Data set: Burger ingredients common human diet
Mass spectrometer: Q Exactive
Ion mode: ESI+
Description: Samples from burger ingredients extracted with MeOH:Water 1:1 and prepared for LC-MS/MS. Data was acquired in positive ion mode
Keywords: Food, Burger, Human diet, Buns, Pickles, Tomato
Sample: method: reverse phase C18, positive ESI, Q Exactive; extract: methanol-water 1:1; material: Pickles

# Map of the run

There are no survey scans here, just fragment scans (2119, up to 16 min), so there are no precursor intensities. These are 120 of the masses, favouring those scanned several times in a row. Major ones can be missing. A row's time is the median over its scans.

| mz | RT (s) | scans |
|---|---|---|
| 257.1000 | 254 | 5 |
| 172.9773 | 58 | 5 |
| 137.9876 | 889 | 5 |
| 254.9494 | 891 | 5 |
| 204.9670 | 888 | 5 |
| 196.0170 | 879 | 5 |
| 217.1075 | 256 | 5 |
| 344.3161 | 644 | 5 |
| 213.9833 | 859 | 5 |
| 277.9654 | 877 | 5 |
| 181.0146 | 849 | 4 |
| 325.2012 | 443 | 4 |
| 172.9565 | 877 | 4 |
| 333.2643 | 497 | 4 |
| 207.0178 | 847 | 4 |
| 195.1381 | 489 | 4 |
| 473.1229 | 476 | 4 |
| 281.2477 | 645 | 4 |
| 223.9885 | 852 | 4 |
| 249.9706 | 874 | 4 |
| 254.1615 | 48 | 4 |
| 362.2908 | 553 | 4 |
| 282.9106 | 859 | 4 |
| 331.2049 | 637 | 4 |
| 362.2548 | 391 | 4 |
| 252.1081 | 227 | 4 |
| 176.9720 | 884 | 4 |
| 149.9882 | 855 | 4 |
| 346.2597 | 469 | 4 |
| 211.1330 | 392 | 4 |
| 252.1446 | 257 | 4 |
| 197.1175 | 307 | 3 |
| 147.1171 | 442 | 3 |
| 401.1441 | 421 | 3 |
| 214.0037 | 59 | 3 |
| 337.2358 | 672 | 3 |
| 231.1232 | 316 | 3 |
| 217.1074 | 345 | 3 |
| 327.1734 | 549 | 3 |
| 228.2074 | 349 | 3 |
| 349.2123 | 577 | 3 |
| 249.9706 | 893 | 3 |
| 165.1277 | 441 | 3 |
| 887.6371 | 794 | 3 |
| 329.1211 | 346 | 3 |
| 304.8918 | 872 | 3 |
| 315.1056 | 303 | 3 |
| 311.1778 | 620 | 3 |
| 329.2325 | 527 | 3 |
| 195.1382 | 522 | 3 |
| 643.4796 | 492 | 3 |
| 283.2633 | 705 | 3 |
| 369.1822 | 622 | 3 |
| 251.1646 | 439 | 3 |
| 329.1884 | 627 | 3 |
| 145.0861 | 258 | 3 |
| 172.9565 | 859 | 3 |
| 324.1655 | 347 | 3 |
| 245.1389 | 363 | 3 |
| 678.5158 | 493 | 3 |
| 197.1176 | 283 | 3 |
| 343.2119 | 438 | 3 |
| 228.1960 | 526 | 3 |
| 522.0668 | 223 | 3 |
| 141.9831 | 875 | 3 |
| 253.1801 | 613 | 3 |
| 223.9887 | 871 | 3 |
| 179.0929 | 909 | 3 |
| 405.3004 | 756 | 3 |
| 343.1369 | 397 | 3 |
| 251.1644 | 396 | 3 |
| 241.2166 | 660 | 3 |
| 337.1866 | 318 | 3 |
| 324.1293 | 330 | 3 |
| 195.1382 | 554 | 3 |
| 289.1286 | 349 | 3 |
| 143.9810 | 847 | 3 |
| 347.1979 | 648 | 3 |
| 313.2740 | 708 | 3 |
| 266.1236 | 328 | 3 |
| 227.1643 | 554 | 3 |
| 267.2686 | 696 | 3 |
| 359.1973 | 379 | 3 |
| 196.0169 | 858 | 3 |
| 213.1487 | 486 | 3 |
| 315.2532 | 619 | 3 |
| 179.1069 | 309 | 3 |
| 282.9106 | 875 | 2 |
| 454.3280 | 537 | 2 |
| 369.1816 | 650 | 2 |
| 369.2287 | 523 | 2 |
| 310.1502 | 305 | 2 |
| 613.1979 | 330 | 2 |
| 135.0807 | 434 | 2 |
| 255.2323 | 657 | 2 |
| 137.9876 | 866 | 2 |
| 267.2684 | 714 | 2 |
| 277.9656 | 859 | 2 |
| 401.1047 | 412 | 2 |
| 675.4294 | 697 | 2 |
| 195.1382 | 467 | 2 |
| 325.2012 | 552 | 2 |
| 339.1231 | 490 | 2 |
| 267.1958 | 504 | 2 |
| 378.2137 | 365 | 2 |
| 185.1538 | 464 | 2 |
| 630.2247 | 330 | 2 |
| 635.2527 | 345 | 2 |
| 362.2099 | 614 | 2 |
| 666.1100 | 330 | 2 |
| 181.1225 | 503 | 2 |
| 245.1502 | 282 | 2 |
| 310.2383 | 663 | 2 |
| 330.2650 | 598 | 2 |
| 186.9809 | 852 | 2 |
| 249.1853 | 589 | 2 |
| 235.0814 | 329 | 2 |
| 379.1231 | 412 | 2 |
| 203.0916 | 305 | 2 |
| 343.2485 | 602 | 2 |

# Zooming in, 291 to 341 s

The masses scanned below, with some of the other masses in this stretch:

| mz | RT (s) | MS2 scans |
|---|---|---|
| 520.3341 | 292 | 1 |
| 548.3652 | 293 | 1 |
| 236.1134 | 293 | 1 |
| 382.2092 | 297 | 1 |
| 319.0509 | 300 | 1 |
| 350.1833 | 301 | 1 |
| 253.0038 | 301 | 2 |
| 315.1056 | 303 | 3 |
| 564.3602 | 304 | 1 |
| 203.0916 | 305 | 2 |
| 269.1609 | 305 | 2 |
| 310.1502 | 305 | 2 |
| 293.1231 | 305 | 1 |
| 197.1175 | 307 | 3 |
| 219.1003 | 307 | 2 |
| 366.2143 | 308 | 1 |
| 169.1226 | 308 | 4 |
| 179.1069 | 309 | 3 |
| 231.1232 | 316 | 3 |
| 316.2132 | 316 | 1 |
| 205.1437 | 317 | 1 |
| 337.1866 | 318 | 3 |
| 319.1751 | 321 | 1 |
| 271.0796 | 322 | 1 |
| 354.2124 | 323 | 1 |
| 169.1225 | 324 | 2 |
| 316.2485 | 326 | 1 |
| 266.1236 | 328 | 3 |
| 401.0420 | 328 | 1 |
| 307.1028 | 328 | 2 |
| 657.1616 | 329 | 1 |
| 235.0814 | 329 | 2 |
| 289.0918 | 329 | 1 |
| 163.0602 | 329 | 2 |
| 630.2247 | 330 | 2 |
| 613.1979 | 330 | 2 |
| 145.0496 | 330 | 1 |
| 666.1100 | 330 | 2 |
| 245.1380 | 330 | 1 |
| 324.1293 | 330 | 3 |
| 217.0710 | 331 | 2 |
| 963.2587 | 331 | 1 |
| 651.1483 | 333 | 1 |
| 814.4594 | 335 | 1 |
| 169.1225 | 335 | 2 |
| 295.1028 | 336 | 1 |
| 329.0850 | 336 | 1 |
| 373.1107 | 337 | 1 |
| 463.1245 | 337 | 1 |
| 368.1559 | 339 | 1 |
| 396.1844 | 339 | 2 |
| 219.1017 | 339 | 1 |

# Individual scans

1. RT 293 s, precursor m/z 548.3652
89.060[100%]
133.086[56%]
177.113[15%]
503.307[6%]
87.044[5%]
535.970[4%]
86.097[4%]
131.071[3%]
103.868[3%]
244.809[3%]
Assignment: Likely formula C24H50O12 ([M+NH4]+, ion C24H54NO12+). (p = 0.93). Class: Organooxygen compounds.
Chance of each structure for C24H50O12 [M+NH4]+: CCOCCOCCOCCOCCOCCOCCOCCOCCOCCOCCOCCO (in silico), p=13%; something else, p=87%
Fragment ions: 87.044: C4H7O2+; 89.060: C4H9O2+; 177.113: C8H17O4+; 503.307: C22H47O12+

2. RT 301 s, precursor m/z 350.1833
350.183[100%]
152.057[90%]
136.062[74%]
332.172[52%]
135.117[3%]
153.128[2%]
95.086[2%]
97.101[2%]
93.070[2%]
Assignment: Likely formula C16H23N5O4 ([M+H]+, ion C16H24N5O4+). (p = 0.95).
Chance of each structure for C16H23N5O4 [M+H]+: O=C(O)CCCCCCCCCC(=O)Nc1nc2[nH]cnc2c(=O)[nH]1 (in silico), p=21%; something else, p=79%
Fragment ions: 136.062: C5H6N5+; 152.057: C5H6N5O+; 332.172: C16H22N5O3+; 350.183: precursor

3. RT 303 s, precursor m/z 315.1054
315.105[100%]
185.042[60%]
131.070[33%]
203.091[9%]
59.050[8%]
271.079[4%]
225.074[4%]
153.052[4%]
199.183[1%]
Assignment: Likely formula C12H20O8 ([M+Na]+, ion C12H20NaO8+). (p = 0.98).
Fragment ions: 59.050: C3H7O+; 131.070: C6H11O3+; 153.052: C6H10NaO3+; 185.042: C6H10NaO5+; 203.091: C9H15O5+; 225.074: C9H14NaO5+; 271.079: C10H16NaO7+; 315.105: precursor

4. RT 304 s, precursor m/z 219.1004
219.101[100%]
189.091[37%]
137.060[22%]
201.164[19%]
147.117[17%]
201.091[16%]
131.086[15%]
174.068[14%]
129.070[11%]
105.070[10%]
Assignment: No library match. Formula: undetermined. Low-mass fragments fit 147.117 C11H15+, 131.086 C10H11+, 129.070 C10H9+, 105.070 C8H9+.

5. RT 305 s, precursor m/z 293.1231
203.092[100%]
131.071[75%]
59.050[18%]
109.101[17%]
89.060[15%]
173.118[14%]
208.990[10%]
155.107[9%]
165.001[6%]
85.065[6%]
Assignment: Comes out with scan 3, and together they fit one molecule, C12H20O8, as [M+Na]+ there and [M+H]+ here. So this ion is probably C12H21O8+.
Fragment ions: 59.050: C3H7O+; 85.065: C5H9O+; 89.060: C4H9O2+; 109.101: C8H13+; 131.071: C6H11O3+; 155.107: C9H15O2+; 173.118: C9H17O3+; 203.092: C9H15O5+

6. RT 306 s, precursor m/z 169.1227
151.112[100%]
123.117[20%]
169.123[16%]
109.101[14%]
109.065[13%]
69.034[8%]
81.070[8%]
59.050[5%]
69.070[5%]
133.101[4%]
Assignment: Likely formula C10H16O2 ([M+H]+, ion C10H17O2+). (p = 0.99).
Chance of each structure for C10H16O2 [M+H]+: CC1=CC(=O)C(O)C(C)CC1C, p=6%; 5-(2-hydroxypropan-2-yl)-3-methylcyclohex-2-en-1-one, CC1=CC(=O)CC(C(C)(C)O)C1, p=5%; 8-Hydroxycarvotanacetone, CC1=CCC(C(C)(C)O)CC1=O, p=4%; CC1=CC(O)C(C(C)C)CC1=O, p=4%; something else, p=81%
Fragment ions: 59.050: C3H7O+; 69.034: C4H5O+; 69.070: C5H9+; 81.070: C6H9+; 109.065: C7H9O+; 109.101: C8H13+; 123.117: C9H15+; 151.112: C10H15O+; 169.123: precursor

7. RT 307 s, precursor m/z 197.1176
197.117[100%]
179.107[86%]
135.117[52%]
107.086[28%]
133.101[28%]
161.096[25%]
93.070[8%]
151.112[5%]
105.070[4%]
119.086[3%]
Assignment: Level 2: Loliolide | C11H16O3 | [M+H]+ | CC1(C)CC(O)CC2(C)OC(=O)C=C12. Class: Organoheterocyclic compounds / Benzofurans.
Fragment ions: 93.070: C7H9+; 105.070: C8H9+; 107.086: C8H11+; 119.086: C9H11+; 151.112: C10H15O+; 161.096: C11H13O+; 179.107: C11H15O2+; 197.117: precursor

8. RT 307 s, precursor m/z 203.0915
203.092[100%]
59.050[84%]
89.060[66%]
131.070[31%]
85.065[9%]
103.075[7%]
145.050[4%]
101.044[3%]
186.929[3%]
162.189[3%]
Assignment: Level 4: C9H15O5+.
Fragment ions: 59.050: C3H7O+; 85.065: C5H9O+; 89.060: C4H9O2+; 103.075: C5H11O2+; 131.070: C6H11O3+; 145.050: C6H9O4+; 203.092: precursor

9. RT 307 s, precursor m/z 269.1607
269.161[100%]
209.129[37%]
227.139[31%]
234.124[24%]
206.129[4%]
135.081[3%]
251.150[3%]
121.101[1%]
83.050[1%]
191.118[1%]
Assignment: Formula only (level 4): C12H20N4O3, [M+H]+.
Fragment ions: 135.081: C9H11O+; 206.129: C11H16N3O+; 209.129: C11H17N2O2+; 227.139: C11H19N2O3+; 234.124: C12H16N3O2+; 251.150: C12H19N4O2+; 269.161: precursor

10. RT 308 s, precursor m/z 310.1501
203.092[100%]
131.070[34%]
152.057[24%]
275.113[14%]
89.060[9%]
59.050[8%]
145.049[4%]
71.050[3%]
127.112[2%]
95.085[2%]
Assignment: Appears at about the same time as scan 3, and the two masses fit one molecule, C12H20O8, as [M+Na]+ there and [M+NH4]+ here. So this ion is probably C12H24NO8+.
Fragment ions: 59.050: C3H7O+; 89.060: C4H9O2+; 131.070: C6H11O3+; 145.049: C6H9O4+; 203.092: C9H15O5+; 275.113: C12H19O7+

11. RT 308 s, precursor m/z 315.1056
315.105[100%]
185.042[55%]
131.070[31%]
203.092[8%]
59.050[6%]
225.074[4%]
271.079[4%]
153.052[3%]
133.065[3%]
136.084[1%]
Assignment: Likely formula C12H20O8 ([M+Na]+, ion C12H20NaO8+). (p = 0.98).
Fragment ions: 59.050: C3H7O+; 131.070: C6H11O3+; 133.065: C9H9O+; 153.052: C6H10NaO3+; 185.042: C6H10NaO5+; 203.092: C9H15O5+; 225.074: C9H14NaO5+; 271.079: C10H16NaO7+; 315.105: precursor

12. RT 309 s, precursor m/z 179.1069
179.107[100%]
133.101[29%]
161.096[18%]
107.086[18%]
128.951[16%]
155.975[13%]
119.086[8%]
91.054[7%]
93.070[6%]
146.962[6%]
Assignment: Elutes with scan 7, and together they fit one molecule, C11H16O3, as [M+H]+ there and [M+H-H2O]+ here. The ion is then C11H15O2+.
Fragment ions: 91.054: C7H7+; 93.070: C7H9+; 107.086: C8H11+; 119.086: C9H11+; 161.096: C11H13O+; 179.107: precursor

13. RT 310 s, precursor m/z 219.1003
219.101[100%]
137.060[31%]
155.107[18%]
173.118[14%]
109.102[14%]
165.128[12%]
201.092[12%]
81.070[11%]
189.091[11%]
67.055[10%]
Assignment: Composition C13H15O3+; not identified further. (p = 0.91).
Fragment ions: 67.055: C5H7+; 81.070: C6H9+; 137.060: C8H9O2+; 189.091: C12H13O2+; 201.092: C13H13O2+; 219.101: precursor

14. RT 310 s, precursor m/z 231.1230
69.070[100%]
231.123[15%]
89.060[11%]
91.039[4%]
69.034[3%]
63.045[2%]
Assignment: Composition C11H19O5+; not identified further. (p = 0.99).
Fragment ions: 69.070: C5H9+; 89.060: C4H9O2+; 231.123: precursor

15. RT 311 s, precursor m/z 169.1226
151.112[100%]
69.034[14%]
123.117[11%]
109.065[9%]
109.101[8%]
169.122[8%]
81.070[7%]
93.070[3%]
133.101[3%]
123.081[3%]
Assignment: Likely formula C10H16O2 ([M+H]+, ion C10H17O2+). (p = 0.99).
Chance of each structure for C10H16O2 [M+H]+: CC1=CC(=O)C(O)C(C)CC1C, p=6%; 5-(2-hydroxypropan-2-yl)-3-methylcyclohex-2-en-1-one, CC1=CC(=O)CC(C(C)(C)O)C1, p=5%; 8-Hydroxycarvotanacetone, CC1=CCC(C(C)(C)O)CC1=O, p=4%; CC1=CC(O)C(C(C)C)CC1=O, p=4%; something else, p=81%
Fragment ions: 69.034: C4H5O+; 81.070: C6H9+; 109.065: C7H9O+; 109.101: C8H13+; 123.117: C9H15+; 151.112: C10H15O+; 169.122: precursor

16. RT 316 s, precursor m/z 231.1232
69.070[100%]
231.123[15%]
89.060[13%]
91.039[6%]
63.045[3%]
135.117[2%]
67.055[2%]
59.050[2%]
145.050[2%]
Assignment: Composition C11H19O5+; not identified further. (p = 0.99).
Fragment ions: 69.070: C5H9+; 89.060: C4H9O2+; 91.039: C3H7O3+; 231.123: precursor

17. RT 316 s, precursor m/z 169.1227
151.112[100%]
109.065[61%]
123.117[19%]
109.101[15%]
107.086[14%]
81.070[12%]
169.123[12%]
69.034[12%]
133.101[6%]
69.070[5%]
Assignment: Composition C10H17O2+; not identified further. (p = 1.00).
Fragment ions: 69.034: C4H5O+; 69.070: C5H9+; 81.070: C6H9+; 107.086: C8H11+; 109.065: C7H9O+; 109.101: C8H13+; 123.117: C9H15+; 151.112: C10H15O+; 169.123: precursor

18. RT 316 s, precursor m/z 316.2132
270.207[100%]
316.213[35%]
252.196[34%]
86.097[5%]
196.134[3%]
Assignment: Likely formula C16H29NO5 ([M+H]+, ion C16H30NO5+). (p = 0.92). Class: Carboxylic acids and derivatives.
Fragment ions: 86.097: C5H12N+; 252.196: C15H26NO2+; 270.207: C15H28NO3+; 316.213: precursor

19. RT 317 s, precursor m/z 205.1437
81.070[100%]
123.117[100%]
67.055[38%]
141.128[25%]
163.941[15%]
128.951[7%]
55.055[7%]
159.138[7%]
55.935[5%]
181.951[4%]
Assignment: Likely formula C10H20O4 ([M+H]+, ion C10H21O4+). (p = 0.96).
Chance of each structure for C10H20O4 [M+H]+: 2,10-dihydroxydecanoic acid, O=C(O)C(O)CCCCCCCCO, p=15%; something else, p=85%
Fragment ions: 55.055: C4H7+; 67.055: C5H7+; 81.070: C6H9+; 123.117: C9H15+; 141.128: C9H17O+; 159.138: C9H19O2+

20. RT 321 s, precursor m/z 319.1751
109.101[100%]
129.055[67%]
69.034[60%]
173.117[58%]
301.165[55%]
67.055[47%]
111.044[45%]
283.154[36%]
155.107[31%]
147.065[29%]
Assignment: Composition C15H27O7+; not identified further. (p = 0.99).
Fragment ions: 67.055: C5H7+; 69.034: C4H5O+; 109.101: C8H13+; 111.044: C6H7O2+; 129.055: C6H9O3+; 147.065: C6H11O4+; 155.107: C9H15O2+; 173.117: C9H17O3+; 283.154: C15H23O5+; 301.165: C15H25O6+

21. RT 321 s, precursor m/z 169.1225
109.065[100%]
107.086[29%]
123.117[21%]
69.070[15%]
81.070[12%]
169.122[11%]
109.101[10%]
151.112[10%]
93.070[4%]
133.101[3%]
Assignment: Composition C10H17O2+; not identified further. (p = 1.00).
Fragment ions: 69.070: C5H9+; 81.070: C6H9+; 107.086: C8H11+; 109.065: C7H9O+; 109.101: C8H13+; 123.117: C9H15+; 151.112: C10H15O+; 169.122: precursor

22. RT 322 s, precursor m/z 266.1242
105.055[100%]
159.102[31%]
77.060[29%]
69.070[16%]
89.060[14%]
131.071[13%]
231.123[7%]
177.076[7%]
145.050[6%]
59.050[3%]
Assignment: Likely formula C10H16O7 ([M+NH4]+, ion C10H20NO7+). (p = 0.90). Class: Carboxylic acids and derivatives.
Fragment ions: 69.070: C5H9+; 77.060: C3H9O2+; 89.060: C4H9O2+; 105.055: C4H9O3+; 131.071: C6H11O3+; 145.050: C6H9O4+; 159.102: C8H15O3+; 177.076: C7H13O5+

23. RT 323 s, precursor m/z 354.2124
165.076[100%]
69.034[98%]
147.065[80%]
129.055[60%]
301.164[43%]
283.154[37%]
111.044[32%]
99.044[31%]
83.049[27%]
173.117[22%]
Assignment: Precursor ion composition C15H32NO8+; no structure assigned.
Fragment ions: 69.034: C4H5O+; 83.049: C5H7O+; 99.044: C5H7O2+; 111.044: C6H7O2+; 129.055: C6H9O3+; 147.065: C6H11O4+; 165.076: C6H13O5+; 173.117: C9H17O3+; 283.154: C15H23O5+; 301.164: C15H25O6+

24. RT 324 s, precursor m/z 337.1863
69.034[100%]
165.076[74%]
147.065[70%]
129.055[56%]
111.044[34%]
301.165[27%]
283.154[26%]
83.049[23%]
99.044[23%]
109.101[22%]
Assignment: Best ion formula, uncertain: C15H29O8+. (p = 0.58).
Fragment ions: 69.034: C4H5O+; 83.049: C5H7O+; 99.044: C5H7O2+; 109.101: C8H13+; 111.044: C6H7O2+; 129.055: C6H9O3+; 147.065: C6H11O4+; 165.076: C6H13O5+; 283.154: C15H23O5+; 301.165: C15H25O6+

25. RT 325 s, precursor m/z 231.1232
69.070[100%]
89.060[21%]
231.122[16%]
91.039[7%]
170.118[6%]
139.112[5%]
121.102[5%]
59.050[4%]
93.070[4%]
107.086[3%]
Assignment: Composition C11H19O5+; not identified further. (p = 0.99).
Fragment ions: 69.070: C5H9+; 89.060: C4H9O2+; 91.039: C3H7O3+; 139.112: C9H15O+; 231.122: precursor

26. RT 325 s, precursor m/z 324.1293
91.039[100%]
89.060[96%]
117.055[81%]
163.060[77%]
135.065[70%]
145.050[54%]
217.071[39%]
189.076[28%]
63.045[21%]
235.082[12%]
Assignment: Composition C12H22NO9+; not identified further. (p = 0.99). Class: Carboxylic acids and derivatives.
Fragment ions: 63.045: C2H7O2+; 89.060: C4H9O2+; 91.039: C3H7O3+; 117.055: C5H9O3+; 135.065: C5H11O4+; 145.050: C6H9O4+; 163.060: C6H11O5+; 189.076: C8H13O5+; 217.071: C9H13O6+; 235.082: C9H15O7+

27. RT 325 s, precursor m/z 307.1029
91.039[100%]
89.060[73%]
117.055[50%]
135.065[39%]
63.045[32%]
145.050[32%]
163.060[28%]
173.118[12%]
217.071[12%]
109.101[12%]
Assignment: Composition C12H19O9+; not identified further. (p = 0.95). Class: Carboxylic acids and derivatives.
Fragment ions: 63.045: C2H7O2+; 89.060: C4H9O2+; 91.039: C3H7O3+; 109.101: C8H13+; 117.055: C5H9O3+; 135.065: C5H11O4+; 145.050: C6H9O4+; 163.060: C6H11O5+; 173.118: C9H17O3+; 217.071: C9H13O6+

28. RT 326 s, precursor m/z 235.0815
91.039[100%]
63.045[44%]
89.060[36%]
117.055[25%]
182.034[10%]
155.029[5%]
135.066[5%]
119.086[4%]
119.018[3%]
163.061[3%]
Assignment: Likely formula C9H14O7 ([M+H]+, ion C9H15O7+). (p = 0.94).
Chance of each structure for C9H14O7 [M+H]+: 2-[2-(2-hydroxypropanoyloxy)propanoyloxy]propanoic acid, CC(O)C(=O)OC(C)C(=O)OC(C)C(=O)O, p=33%; CC(O)C(=O)OC(=O)C(C)OC(=O)C(C)O, p=5%; COC(=O)COC(=O)C(C)OC(=O)C(C)O, p=4%; something else, p=58%
Fragment ions: 63.045: C2H7O2+; 89.060: C4H9O2+; 91.039: C3H7O3+; 117.055: C5H9O3+; 135.066: C5H11O4+

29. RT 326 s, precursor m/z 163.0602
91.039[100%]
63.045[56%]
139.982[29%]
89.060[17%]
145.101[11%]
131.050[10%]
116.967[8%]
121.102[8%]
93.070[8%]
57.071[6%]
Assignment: Composition C6H11O5+; not identified further. Another ion of the same compound would help confirm this. (p = 0.97).
Fragment ions: 57.071: C4H9+; 63.045: C2H7O2+; 89.060: C4H9O2+; 91.039: C3H7O3+

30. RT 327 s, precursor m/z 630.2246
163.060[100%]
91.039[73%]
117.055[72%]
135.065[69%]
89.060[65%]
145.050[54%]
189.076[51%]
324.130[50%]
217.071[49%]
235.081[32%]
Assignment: Composition C24H40NO18+; not identified further. (p = 0.91). Class: Carboxylic acids and derivatives.
Fragment ions: 89.060: C4H9O2+; 91.039: C3H7O3+; 117.055: C5H9O3+; 135.065: C5H11O4+; 145.050: C6H9O4+; 163.060: C6H11O5+; 189.076: C8H13O5+; 217.071: C9H13O6+; 235.081: C9H15O7+; 324.130: C12H22NO9+

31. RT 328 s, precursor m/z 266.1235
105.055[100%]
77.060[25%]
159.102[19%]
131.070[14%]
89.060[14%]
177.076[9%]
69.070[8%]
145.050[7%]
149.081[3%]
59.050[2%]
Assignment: Composition C10H20NO7+; not identified further. (p = 0.97). Class: Carboxylic acids and derivatives.
Fragment ions: 69.070: C5H9+; 77.060: C3H9O2+; 89.060: C4H9O2+; 105.055: C4H9O3+; 131.070: C6H11O3+; 145.050: C6H9O4+; 159.102: C8H15O3+; 177.076: C7H13O5+

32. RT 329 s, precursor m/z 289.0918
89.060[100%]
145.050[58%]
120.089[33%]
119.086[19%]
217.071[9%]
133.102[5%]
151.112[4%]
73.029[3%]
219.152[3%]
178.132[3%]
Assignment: Best ion formula, uncertain: C12H17O8+. (p = 0.79).
Fragment ions: 89.060: C4H9O2+; 119.086: C9H11+; 145.050: C6H9O4+; 217.071: C9H13O6+

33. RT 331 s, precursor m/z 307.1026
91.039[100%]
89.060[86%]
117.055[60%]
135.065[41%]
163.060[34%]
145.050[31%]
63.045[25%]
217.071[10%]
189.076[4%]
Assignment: Composition C12H19O9+; not identified further. (p = 0.95). Class: Carboxylic acids and derivatives.
Fragment ions: 63.045: C2H7O2+; 89.060: C4H9O2+; 91.039: C3H7O3+; 117.055: C5H9O3+; 135.065: C5H11O4+; 145.050: C6H9O4+; 163.060: C6H11O5+; 217.071: C9H13O6+

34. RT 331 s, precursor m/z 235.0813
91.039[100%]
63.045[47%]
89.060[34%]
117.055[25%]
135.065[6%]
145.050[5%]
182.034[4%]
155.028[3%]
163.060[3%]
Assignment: Composition C9H15O7+; not identified further. (p = 0.98).
Fragment ions: 63.045: C2H7O2+; 89.060: C4H9O2+; 91.039: C3H7O3+; 117.055: C5H9O3+; 135.065: C5H11O4+; 145.050: C6H9O4+

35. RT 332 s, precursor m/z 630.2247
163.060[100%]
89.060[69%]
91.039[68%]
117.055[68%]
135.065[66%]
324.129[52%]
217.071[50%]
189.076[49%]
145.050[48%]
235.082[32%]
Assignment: Composition C24H40NO18+; not identified further. (p = 0.91). Class: Carboxylic acids and derivatives.
Fragment ions: 89.060: C4H9O2+; 91.039: C3H7O3+; 117.055: C5H9O3+; 135.065: C5H11O4+; 145.050: C6H9O4+; 163.060: C6H11O5+; 189.076: C8H13O5+; 217.071: C9H13O6+; 235.082: C9H15O7+; 324.129: C12H22NO9+

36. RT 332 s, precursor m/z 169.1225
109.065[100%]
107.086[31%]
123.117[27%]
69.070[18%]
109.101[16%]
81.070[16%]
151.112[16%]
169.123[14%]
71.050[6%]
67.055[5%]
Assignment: Composition C10H17O2+; not identified further. (p = 1.00).
Fragment ions: 67.055: C5H7+; 69.070: C5H9+; 71.050: C4H7O+; 81.070: C6H9+; 107.086: C8H11+; 109.065: C7H9O+; 109.101: C8H13+; 123.117: C9H15+; 151.112: C10H15O+; 169.123: precursor

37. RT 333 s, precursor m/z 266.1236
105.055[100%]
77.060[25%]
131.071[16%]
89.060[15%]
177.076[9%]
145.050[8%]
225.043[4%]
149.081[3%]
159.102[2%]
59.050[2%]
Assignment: Composition C10H20NO7+; not identified further. (p = 0.97). Class: Carboxylic acids and derivatives.
Fragment ions: 77.060: C3H9O2+; 89.060: C4H9O2+; 105.055: C4H9O3+; 131.071: C6H11O3+; 145.050: C6H9O4+; 177.076: C7H13O5+

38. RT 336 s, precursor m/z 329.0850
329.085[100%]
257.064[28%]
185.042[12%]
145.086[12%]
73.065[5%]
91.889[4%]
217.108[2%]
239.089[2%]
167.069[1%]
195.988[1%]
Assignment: Likely formula C12H18O9 ([M+Na]+, ion C12H18NaO9+). (p = 0.98). Class: Carboxylic acids and derivatives.
Chance of each structure for C12H18O9 [M+Na]+: CC(O)C(=O)OC(C)C(=O)OC(C)C(=O)OC(C)C(=O)O, p=28%; something else, p=72%
Fragment ions: 73.065: C4H9O+; 145.086: C7H13O3+; 167.069: C7H12NaO3+; 185.042: C6H10NaO5+; 217.108: C10H17O5+; 239.089: C10H16NaO5+; 257.064: C9H14NaO7+; 329.085: precursor

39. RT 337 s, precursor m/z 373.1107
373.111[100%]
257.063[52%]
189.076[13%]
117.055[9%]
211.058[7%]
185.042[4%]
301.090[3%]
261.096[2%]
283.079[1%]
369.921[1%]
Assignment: Likely formula C14H22O10 ([M+Na]+, ion C14H22NaO10+). (p = 0.99). Class: Carboxylic acids and derivatives.
Chance of each structure for C14H22O10 [M+Na]+: CC(O)C(=O)OC(C)C(=O)OCCOC(=O)C(C)OC(=O)C(C)O, p=8%; bis[2-(2-hydroxypropanoyloxy)ethyl] butanedioate, CC(O)C(=O)OCCOC(=O)CCC(=O)OCCOC(=O)C(C)O, p=4%; bis[1-(2-hydroxyethoxy)-1-oxopropan-2-yl] butanedioate, CC(OC(=O)CCC(=O)OC(C)C(=O)OCCO)C(=O)OCCO, p=3%; something else, p=85%
Fragment ions: 117.055: C5H9O3+; 185.042: C6H10NaO5+; 189.076: C8H13O5+; 211.058: C8H12NaO5+; 257.063: C9H14NaO7+; 301.090: C11H18NaO8+; 373.111: precursor

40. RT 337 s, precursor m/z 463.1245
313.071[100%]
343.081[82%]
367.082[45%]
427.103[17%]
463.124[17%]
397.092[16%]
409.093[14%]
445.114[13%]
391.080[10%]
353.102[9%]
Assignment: Composition C22H23O11+; not identified further. (p = 1.00). Class: Flavonoids.
Fragment ions: 313.071: C17H13O6+; 343.081: C18H15O7+; 353.102: C20H17O6+; 367.082: C20H15O7+; 397.092: C21H17O8+; 409.093: C22H17O8+; 427.103: C22H19O9+; 445.114: C22H21O10+; 463.124: precursor

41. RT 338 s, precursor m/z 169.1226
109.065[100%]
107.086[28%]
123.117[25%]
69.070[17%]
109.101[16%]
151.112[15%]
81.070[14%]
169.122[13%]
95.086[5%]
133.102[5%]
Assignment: Composition C10H17O2+; not identified further. (p = 1.00).
Fragment ions: 69.070: C5H9+; 81.070: C6H9+; 95.086: C7H11+; 107.086: C8H11+; 109.065: C7H9O+; 109.101: C8H13+; 123.117: C9H15+; 151.112: C10H15O+; 169.122: precursor

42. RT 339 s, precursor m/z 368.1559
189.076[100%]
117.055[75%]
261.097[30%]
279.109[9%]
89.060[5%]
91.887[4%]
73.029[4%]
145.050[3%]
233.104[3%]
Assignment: Comes out with scan 39, and the two masses fit one molecule, C14H22O10, as [M+Na]+ there and [M+NH4]+ here. The ion is then C14H26NO10+.
Chance of each structure for C14H22O10 [M+NH4]+: CC(O)C(=O)OC(C)C(=O)OCCOC(=O)C(C)OC(=O)C(C)O, p=46%; something else, p=54%
Fragment ions: 89.060: C4H9O2+; 117.055: C5H9O3+; 189.076: C8H13O5+; 261.097: C11H17O7+; 279.109: C11H19O8+

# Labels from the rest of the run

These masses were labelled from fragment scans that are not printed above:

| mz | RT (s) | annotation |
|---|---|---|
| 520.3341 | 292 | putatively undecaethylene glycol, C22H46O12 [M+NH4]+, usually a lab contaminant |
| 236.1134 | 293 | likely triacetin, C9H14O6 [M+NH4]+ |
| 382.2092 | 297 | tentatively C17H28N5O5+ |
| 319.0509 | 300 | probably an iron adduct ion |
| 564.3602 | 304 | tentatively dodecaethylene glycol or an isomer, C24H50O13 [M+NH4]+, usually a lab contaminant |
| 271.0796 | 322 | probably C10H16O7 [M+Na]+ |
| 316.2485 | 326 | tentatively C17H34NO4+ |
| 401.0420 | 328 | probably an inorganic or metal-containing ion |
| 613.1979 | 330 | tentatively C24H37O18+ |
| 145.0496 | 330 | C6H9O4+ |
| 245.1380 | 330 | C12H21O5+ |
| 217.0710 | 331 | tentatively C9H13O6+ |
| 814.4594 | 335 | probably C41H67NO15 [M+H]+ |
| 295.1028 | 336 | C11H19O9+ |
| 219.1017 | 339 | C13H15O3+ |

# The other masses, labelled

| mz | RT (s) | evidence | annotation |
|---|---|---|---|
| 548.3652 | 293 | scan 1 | probably C24H50O12 [M+NH4]+ |
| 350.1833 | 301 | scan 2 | probably C16H23N5O4 [M+H]+ |
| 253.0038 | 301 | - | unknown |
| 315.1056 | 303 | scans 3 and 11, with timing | probably [M+Na]+ of the molecule that gives 293.1231 (C12H20O8) |
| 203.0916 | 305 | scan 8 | C9H15O5+ |
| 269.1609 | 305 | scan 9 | probably C12H20N4O3 [M+H]+ |
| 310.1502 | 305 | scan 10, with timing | probably [M+NH4]+ of the molecule that gives 293.1231 (C12H20O8) |
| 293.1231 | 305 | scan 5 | probably C12H20O8 [M+H]+ |
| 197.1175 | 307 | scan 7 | putatively Loliolide, C11H16O3 [M+H]+ |
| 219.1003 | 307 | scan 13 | C13H15O3+ |
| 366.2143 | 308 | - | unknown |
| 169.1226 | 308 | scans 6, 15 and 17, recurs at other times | probably C10H16O2 [M+H]+ (perhaps background, or a peak's tail) |
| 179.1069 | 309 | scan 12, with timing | probably [M+H-H2O]+ of the molecule that gives 197.1175 (putatively Loliolide) |
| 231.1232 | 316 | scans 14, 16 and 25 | C11H19O5+ |
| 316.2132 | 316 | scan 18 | probably C16H29NO5 [M+H]+ |
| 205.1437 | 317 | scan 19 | probably C10H20O4 [M+H]+ |
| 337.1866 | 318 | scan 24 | tentatively C15H29O8+ |
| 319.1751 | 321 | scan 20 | C15H27O7+ |
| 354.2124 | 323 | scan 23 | C15H32NO8+ |
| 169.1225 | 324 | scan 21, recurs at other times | C10H17O2+ (perhaps background, or a peak's tail) |
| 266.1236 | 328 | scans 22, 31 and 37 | probably C10H16O7 [M+NH4]+ |
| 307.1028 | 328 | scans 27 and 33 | C12H19O9+ |
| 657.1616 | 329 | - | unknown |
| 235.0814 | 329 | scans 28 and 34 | probably C9H14O7 [M+H]+ |
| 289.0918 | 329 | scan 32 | tentatively C12H17O8+ |
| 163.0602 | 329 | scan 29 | probably C6H11O5+ |
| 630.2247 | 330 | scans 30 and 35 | C24H40NO18+ |
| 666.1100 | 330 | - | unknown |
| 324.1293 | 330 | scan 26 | C12H22NO9+ |
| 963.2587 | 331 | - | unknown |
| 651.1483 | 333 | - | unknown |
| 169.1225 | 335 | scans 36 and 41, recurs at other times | C10H17O2+ (perhaps background, or a peak's tail) |
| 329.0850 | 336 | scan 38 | probably C12H18O9 [M+Na]+ |
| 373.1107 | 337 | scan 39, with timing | probably [M+Na]+ of the molecule that gives 368.1559 (C14H22O10) |
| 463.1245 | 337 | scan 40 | C22H23O11+ |
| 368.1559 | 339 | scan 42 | probably C14H22O10 [M+NH4]+ |
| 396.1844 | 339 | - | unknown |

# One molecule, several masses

- At 305 s, 3 masses probably come from one molecule, C12H20O8: 293.1231 [M+H]+, 315.1056 [M+Na]+ and 310.1502 [M+NH4]+.
- At 307 s, 2 masses probably come from one molecule, putatively Loliolide (C11H16O3): 197.1175 [M+H]+ and 179.1069 [M+H-H2O]+.
- At 339 s, 2 masses probably come from one molecule, C14H22O10: 368.1559 [M+NH4]+ and 373.1107 [M+Na]+.